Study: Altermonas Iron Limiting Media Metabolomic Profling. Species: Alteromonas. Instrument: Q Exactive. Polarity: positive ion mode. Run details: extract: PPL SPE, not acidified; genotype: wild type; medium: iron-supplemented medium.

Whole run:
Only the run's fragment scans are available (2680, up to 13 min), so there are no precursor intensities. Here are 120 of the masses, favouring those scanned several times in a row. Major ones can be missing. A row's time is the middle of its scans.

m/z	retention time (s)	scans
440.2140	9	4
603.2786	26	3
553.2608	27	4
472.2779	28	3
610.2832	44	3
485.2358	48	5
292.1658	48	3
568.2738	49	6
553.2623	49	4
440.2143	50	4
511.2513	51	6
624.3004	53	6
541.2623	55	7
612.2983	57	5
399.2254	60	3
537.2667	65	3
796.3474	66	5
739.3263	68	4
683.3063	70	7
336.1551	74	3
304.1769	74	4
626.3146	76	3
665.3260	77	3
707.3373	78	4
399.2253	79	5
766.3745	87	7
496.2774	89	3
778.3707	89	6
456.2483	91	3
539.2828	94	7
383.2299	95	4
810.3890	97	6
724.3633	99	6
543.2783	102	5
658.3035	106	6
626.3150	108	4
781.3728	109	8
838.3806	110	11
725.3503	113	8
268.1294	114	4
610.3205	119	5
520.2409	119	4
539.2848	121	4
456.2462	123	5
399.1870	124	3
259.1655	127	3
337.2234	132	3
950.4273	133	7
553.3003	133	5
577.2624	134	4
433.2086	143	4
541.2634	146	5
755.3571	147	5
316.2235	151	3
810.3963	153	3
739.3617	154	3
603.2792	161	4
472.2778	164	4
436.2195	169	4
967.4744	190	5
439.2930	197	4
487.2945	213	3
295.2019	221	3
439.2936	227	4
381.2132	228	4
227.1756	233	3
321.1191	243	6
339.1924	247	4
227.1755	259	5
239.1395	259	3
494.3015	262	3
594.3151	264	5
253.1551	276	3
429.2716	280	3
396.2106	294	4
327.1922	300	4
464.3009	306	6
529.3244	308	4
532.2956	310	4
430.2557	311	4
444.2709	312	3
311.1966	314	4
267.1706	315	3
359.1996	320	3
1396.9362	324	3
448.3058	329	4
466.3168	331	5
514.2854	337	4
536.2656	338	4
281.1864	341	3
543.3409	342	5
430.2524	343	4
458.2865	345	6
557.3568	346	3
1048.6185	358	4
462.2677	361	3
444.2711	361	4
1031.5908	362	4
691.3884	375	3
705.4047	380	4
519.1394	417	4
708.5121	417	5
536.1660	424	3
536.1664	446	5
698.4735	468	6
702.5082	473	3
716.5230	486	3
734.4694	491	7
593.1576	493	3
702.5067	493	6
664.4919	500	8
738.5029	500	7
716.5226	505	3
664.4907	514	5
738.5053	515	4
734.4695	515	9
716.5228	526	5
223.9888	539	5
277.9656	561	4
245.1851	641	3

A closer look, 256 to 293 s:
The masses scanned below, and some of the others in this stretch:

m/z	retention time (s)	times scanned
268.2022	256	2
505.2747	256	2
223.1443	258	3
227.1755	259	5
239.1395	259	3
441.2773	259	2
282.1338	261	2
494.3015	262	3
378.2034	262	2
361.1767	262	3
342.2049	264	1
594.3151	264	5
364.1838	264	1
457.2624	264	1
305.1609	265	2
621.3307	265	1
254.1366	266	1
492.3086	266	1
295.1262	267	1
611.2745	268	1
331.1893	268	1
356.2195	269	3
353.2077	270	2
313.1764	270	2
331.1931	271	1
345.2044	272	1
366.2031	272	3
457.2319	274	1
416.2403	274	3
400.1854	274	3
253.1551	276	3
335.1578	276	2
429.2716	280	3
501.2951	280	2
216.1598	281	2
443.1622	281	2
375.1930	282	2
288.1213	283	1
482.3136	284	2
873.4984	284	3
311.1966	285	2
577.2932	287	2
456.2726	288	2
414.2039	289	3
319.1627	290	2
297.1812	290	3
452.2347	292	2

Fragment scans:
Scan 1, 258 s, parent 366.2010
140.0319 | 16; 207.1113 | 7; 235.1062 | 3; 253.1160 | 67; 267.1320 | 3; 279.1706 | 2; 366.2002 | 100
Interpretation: C16H29N3NaO5+; most likely C16H29N3O5 as [M+Na]+. No structure assigned. Confidence 0.74.
Peaks:
  140.0319 C4H7NNaO3+
  207.1113 C9H16N2NaO2+
  235.1062 C10H16N2NaO3+
  253.1160 C10H18N2NaO4+
  267.1320 C11H20N2NaO4+ (C5H9NO lost)
  366.2002 precursor

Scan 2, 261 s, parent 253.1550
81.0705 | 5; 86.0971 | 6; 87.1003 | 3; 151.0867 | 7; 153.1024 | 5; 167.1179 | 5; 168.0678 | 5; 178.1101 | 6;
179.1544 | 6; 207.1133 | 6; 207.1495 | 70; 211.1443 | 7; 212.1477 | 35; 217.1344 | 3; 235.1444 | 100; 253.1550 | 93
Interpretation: C13H21N2O3+; most likely C13H20N2O3 as [M+H]+. No structure assigned. Confidence 0.80.
Peaks:
  81.0705 C6H9+
  86.0971 C5H12N+
  151.0867 C8H11N2O+
  153.1024 C8H13N2O+
  167.1179 C9H15N2O+ (C4H6O2 lost)
  179.1544 C11H19N2+ (C2H2O3 lost)
  207.1133 C11H15N2O2+ (C2H6O lost)
  207.1495 C12H19N2O+ (CH2O2 lost)
  211.1443 C11H19N2O2+ (C2H2O lost)
  235.1444 C13H19N2O2+ (H2O lost)
  253.1550 precursor

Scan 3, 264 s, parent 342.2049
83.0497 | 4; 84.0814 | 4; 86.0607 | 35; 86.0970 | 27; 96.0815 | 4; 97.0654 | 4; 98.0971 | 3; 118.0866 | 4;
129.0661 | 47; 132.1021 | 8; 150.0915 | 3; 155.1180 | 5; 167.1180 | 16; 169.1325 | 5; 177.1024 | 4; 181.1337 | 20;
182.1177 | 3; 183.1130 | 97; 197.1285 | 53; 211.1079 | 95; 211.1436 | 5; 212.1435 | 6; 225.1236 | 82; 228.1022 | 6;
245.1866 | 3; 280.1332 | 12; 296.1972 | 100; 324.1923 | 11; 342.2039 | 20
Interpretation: Ion formula probably C16H28N3O5+. Confidence 0.72.
Peaks:
  84.0814 C5H10N+
  86.0607 C4H8NO+
  86.0970 C5H12N+
  96.0815 C6H10N+
  118.0866 C5H12NO2+
  129.0661 C5H9N2O2+
  132.1021 C6H14NO2+
  155.1180 C8H15N2O+
  167.1180 C9H15N2O+
  177.1024 C10H13N2O+
  181.1337 C10H17N2O+
  183.1130 C9H15N2O2+
  197.1285 C10H17N2O2+
  211.1079 C10H15N2O3+
  211.1436 C11H19N2O2+
  212.1435 C15H18N+
  225.1236 C11H17N2O3+
  228.1022 C14H14NO2+
  296.1972 C15H26N3O3+ (CH2O2 lost)
  324.1923 C16H26N3O4+ (H2O lost)
  342.2039 precursor

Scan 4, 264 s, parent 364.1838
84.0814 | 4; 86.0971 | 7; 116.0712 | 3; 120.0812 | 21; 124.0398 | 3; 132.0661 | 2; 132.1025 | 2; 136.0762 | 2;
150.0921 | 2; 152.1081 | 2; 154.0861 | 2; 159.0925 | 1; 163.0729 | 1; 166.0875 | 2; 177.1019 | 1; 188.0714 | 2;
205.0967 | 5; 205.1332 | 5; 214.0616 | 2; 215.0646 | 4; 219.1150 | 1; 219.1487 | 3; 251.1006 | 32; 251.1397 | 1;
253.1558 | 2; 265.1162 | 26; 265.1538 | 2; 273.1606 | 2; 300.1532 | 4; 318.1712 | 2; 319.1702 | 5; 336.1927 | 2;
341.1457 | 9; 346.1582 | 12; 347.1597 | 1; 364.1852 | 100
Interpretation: Ion formula probably C16H27N3NaO5+. This spectrum alone may not be enough to confirm it. Confidence 0.53.
Peaks:
  84.0814 C5H10N+
  86.0971 C5H12N+
  116.0712 C5H10NO2+
  120.0812 C8H10N+
  124.0398 C6H6NO2+
  132.0661 C5H10NO3+
  132.1025 C6H14NO2+
  136.0762 C8H10NO+
  150.0921 C9H12NO+
  152.1081 C9H14NO+
  154.0861 C8H12NO2+
  159.0925 C10H11N2+
  163.0729 C8H12NaO2+
  177.1019 C10H13N2O+
  188.0714 C11H10NO2+
  205.0967 C11H13N2O2+
  205.1332 C12H17N2O+
  215.0646 C6H12N2NaO5+
  219.1487 C13H19N2O+
  251.1006 C10H16N2NaO4+
  251.1397 C13H19N2O3+
  253.1558 C13H21N2O3+
  265.1162 C11H18N2NaO4+ (C5H9NO lost)
  273.1606 C16H21N2O2+
  300.1532 C11H23N3NaO5+ (C5H4 lost)
  364.1852 precursor

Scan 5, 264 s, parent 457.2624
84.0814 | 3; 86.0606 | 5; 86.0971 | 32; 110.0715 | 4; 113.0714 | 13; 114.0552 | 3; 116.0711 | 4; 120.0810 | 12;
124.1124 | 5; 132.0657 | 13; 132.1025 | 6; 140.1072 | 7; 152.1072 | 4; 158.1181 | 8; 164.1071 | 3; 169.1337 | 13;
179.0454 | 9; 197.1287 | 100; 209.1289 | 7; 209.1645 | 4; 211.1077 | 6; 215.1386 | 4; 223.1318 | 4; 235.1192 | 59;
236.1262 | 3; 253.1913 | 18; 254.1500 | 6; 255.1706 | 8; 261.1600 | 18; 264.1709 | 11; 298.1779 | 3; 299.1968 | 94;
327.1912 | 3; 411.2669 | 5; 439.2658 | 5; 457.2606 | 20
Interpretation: Small ions: 169.1337 C9H17N2O+, 158.1181 C8H16NO2+, 140.1072 C8H14NO+, 132.1025 C6H14NO2+, 132.0657 C5H10NO3+, 124.1124 C8H14N+, 120.0810 C8H10N+, 113.0714 C5H9N2O+, 86.0971 C5H12N+.

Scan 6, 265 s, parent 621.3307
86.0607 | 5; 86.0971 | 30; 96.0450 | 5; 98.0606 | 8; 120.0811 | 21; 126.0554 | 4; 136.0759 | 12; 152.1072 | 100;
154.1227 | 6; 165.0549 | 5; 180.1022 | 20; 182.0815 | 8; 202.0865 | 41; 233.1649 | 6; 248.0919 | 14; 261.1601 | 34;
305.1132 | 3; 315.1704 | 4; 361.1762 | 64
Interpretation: Small ions: 154.1227 C9H16NO+, 152.1072 C9H14NO+, 136.0759 C8H10NO+, 120.0811 C8H10N+, 98.0606 C5H8NO+, 96.0450 C5H6NO+, 86.0971 C5H12N+.

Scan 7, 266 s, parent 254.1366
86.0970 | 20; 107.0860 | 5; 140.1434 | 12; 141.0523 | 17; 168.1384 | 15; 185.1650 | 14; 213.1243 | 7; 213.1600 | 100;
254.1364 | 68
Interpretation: Ion formula probably C11H21NNaO4+.

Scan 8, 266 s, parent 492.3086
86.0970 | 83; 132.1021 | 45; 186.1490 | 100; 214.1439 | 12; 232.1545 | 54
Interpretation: Tentative formulas, best first: C24H47NO7P+ 0.69. If right, neutral C24H46NO7P, [M+H]+. Assuming C24H47NO7P+: fragments: 232.1545 C11H22NO4+, 214.1439 C11H20NO3+, 186.1490 C10H20NO2+, 132.1021 C6H14NO2+, 86.0970 C5H12N+.

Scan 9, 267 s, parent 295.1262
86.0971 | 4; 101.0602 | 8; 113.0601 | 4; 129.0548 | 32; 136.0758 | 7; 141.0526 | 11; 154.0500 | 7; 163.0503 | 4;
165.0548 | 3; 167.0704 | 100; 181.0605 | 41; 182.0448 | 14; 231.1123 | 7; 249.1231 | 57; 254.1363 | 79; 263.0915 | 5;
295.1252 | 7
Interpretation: Ion formula probably C12H20N2NaO5+. This ion alone may not settle the call. Confidence 0.71.
Peaks:
  86.0971 C5H12N+
  101.0602 C5H9O2+
  129.0548 C6H9O3+
  136.0758 C8H10NO+
  141.0526 C5H10NaO3+
  154.0500 C7H8NO3+
  167.0704 C9H11O3+
  181.0605 C8H9N2O3+
  182.0448 C8H8NO4+
  295.1252 precursor

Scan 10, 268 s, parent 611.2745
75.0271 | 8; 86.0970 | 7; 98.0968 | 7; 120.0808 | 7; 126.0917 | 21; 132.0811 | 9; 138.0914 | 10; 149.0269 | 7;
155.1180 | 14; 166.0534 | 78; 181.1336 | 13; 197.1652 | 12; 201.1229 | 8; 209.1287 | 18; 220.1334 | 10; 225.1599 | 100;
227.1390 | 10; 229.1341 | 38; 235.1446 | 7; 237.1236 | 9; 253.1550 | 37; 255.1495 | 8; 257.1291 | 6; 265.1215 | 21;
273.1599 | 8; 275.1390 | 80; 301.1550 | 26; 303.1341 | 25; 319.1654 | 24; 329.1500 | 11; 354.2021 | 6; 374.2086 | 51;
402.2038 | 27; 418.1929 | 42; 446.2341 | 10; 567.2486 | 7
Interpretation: Small ions: 155.1180 C8H15N2O+, 138.0914 C8H12NO+, 132.0811 C9H10N+, 126.0917 C7H12NO+, 120.0808 C8H10N+, 98.0968 C6H12N+, 86.0970 C5H12N+.

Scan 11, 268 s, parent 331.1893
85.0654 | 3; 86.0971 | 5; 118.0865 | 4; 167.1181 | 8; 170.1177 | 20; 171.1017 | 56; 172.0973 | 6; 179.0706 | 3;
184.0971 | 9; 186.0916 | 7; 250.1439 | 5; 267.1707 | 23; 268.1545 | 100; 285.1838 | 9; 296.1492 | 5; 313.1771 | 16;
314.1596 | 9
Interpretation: Small ions: 171.1017 C9H15O3+, 170.1177 C9H16NO2+, 167.1181 C9H15N2O+.

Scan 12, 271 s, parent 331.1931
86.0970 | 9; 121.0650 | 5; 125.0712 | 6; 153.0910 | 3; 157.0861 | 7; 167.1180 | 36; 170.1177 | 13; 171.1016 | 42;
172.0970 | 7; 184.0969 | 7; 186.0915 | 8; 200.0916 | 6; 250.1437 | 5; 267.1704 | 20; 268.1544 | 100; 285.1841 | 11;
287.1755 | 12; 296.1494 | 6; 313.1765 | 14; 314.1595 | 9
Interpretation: Small ions: 171.1016 C9H15O3+, 157.0861 C8H13O3+, 125.0712 C6H9N2O+, 86.0970 C5H12N+.

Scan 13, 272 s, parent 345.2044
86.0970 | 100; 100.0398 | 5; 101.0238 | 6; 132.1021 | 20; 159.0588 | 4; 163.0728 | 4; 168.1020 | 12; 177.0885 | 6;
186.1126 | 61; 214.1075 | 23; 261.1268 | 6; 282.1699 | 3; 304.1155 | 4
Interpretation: Small ions: 132.1021 C6H14NO2+, 101.0238 C4H5O3+, 86.0970 C5H12N+.

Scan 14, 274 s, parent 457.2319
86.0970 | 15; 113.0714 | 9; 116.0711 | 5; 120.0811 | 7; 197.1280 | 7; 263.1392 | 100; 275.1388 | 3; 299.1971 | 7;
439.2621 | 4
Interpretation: Small ions: 120.0811 C8H10N+, 113.0714 C5H9N2O+, 86.0970 C5H12N+.

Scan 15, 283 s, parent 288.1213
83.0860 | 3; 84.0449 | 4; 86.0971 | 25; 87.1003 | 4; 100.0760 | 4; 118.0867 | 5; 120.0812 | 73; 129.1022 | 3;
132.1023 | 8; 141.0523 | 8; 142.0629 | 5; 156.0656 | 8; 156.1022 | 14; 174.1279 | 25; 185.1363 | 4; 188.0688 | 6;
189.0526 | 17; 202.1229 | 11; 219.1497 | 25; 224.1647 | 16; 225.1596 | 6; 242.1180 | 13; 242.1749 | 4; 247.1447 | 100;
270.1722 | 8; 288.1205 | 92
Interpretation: C14H19NNaO4+; most likely C14H19NO4 as [M+Na]+. No structure assigned. Confidence 0.90. Class: Carboxylic acids and derivatives. This ion alone may not settle the call.
Peaks:
  86.0971 C5H12N+
  118.0867 C5H12NO2+
  120.0812 C8H10N+
  132.1023 C6H14NO2+
  141.0523 C5H10NaO3+
  142.0629 C8H9NNa+
  156.0656 C7H10NO3+
  156.1022 C8H14NO2+
  174.1279 C12H16N+
  188.0688 C9H11NNaO2+
  189.0526 C9H10NaO3+ (C5H9NO lost)
  202.1229 C13H16NO+ (CH3NaO3 lost)
  288.1205 precursor

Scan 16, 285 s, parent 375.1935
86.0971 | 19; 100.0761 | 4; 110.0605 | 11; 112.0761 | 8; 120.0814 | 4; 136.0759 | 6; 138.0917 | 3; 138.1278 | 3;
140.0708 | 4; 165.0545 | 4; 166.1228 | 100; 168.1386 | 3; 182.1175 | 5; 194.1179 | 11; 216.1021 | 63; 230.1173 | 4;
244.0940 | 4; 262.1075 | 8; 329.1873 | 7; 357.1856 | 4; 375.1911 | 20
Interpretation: C20H27N2O5+; most likely C20H26N2O5 as [M+H]+. No structure assigned. Confidence 0.85.
Peaks:
  86.0971 C5H12N+
  110.0605 C6H8NO+
  112.0761 C6H10NO+
  136.0759 C8H10NO+
  140.0708 C7H10NO2+
  166.1228 C10H16NO+
  182.1175 C10H16NO2+
  194.1179 C11H16NO2+
  216.1021 C13H14NO2+
  230.1173 C14H16NO2+
  262.1075 C14H16NO4+
  329.1873 C19H25N2O3+ (CH2O2 lost)
  375.1911 precursor

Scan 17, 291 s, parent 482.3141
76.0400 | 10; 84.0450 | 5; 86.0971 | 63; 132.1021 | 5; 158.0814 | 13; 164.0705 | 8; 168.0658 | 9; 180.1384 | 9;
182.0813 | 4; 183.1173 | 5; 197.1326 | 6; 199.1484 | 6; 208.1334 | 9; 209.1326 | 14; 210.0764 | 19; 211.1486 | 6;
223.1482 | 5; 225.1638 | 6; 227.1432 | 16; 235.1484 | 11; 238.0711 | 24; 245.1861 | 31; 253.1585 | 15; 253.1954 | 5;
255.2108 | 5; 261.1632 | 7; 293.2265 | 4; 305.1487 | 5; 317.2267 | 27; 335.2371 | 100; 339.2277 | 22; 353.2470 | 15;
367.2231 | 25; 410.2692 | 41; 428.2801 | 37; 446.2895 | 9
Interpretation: C26H44NO7+; most likely C26H43NO7 as [M+H]+. No structure assigned. Confidence 0.76.
Peaks:
  76.0400 C2H6NO2+
  84.0450 C4H6NO+
  86.0971 C5H12N+
  132.1021 C6H14NO2+
  158.0814 C7H12NO3+
  164.0705 C9H10NO2+
  168.0658 C8H10NO3+
  180.1384 C11H18NO+
  182.0813 C9H12NO3+
  183.1173 C14H15+
  197.1326 C15H17+
  199.1484 C15H19+
  208.1334 C12H18NO2+
  209.1326 C16H17+
  210.0764 C10H12NO4+
  211.1486 C16H19+
  223.1482 C17H19+
  225.1638 C17H21+
  227.1432 C16H19O+
  235.1484 C18H19+
  238.0711 C11H12NO5+
  253.1585 C18H21O+
  253.1954 C19H25+
  255.2108 C19H27+
  261.1632 C20H21+
  317.2267 C24H29+
  335.2371 C24H31O+
  353.2470 C24H33O2+
  410.2692 C26H36NO3+
  428.2801 C26H38NO4+ (3 H2O lost)
  446.2895 C26H40NO5+ (2 H2O lost)

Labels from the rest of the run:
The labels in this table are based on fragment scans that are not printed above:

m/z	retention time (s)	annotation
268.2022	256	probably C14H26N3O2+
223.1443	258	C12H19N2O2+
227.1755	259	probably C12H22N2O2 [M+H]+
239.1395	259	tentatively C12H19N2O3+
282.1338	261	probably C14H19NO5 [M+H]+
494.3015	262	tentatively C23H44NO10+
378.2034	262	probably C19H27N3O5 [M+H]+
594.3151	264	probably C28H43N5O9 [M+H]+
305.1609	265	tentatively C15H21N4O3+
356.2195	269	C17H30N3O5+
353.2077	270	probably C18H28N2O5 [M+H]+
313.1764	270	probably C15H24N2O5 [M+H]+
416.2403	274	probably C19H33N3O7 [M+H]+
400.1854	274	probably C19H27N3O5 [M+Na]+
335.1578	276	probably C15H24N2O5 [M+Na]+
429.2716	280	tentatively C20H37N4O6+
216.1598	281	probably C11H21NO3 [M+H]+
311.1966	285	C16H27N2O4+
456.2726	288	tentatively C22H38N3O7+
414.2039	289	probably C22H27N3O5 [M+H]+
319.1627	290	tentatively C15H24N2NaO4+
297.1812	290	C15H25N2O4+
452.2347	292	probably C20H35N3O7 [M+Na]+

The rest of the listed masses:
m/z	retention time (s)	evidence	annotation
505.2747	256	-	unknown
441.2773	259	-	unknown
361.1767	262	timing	probably [M+H-NH3]+ of the molecule that gives 378.2034 (C19H27N3O5)
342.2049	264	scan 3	tentatively C16H28N3O5+
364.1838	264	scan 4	tentatively C16H27N3NaO5+
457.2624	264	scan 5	unknown
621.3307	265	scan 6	unknown
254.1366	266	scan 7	tentatively C11H21NNaO4+
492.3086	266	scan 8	unknown
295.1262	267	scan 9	tentatively C12H20N2NaO5+
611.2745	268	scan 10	unknown
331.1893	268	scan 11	unknown
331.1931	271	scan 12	unknown
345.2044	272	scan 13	unknown
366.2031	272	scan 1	probably C16H29N3O5 [M+Na]+
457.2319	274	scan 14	unknown
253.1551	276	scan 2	probably C13H20N2O3 [M+H]+
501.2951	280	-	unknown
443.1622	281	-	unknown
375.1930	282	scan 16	probably C20H26N2O5 [M+H]+
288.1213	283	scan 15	probably C14H19NO4 [M+Na]+
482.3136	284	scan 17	probably C26H43NO7 [M+H]+
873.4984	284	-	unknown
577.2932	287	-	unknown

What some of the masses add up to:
- At 262 s, 2 masses probably come from one molecule, C19H27N3O5: 378.2034 [M+H]+ and 361.1767 [M+H-NH3]+.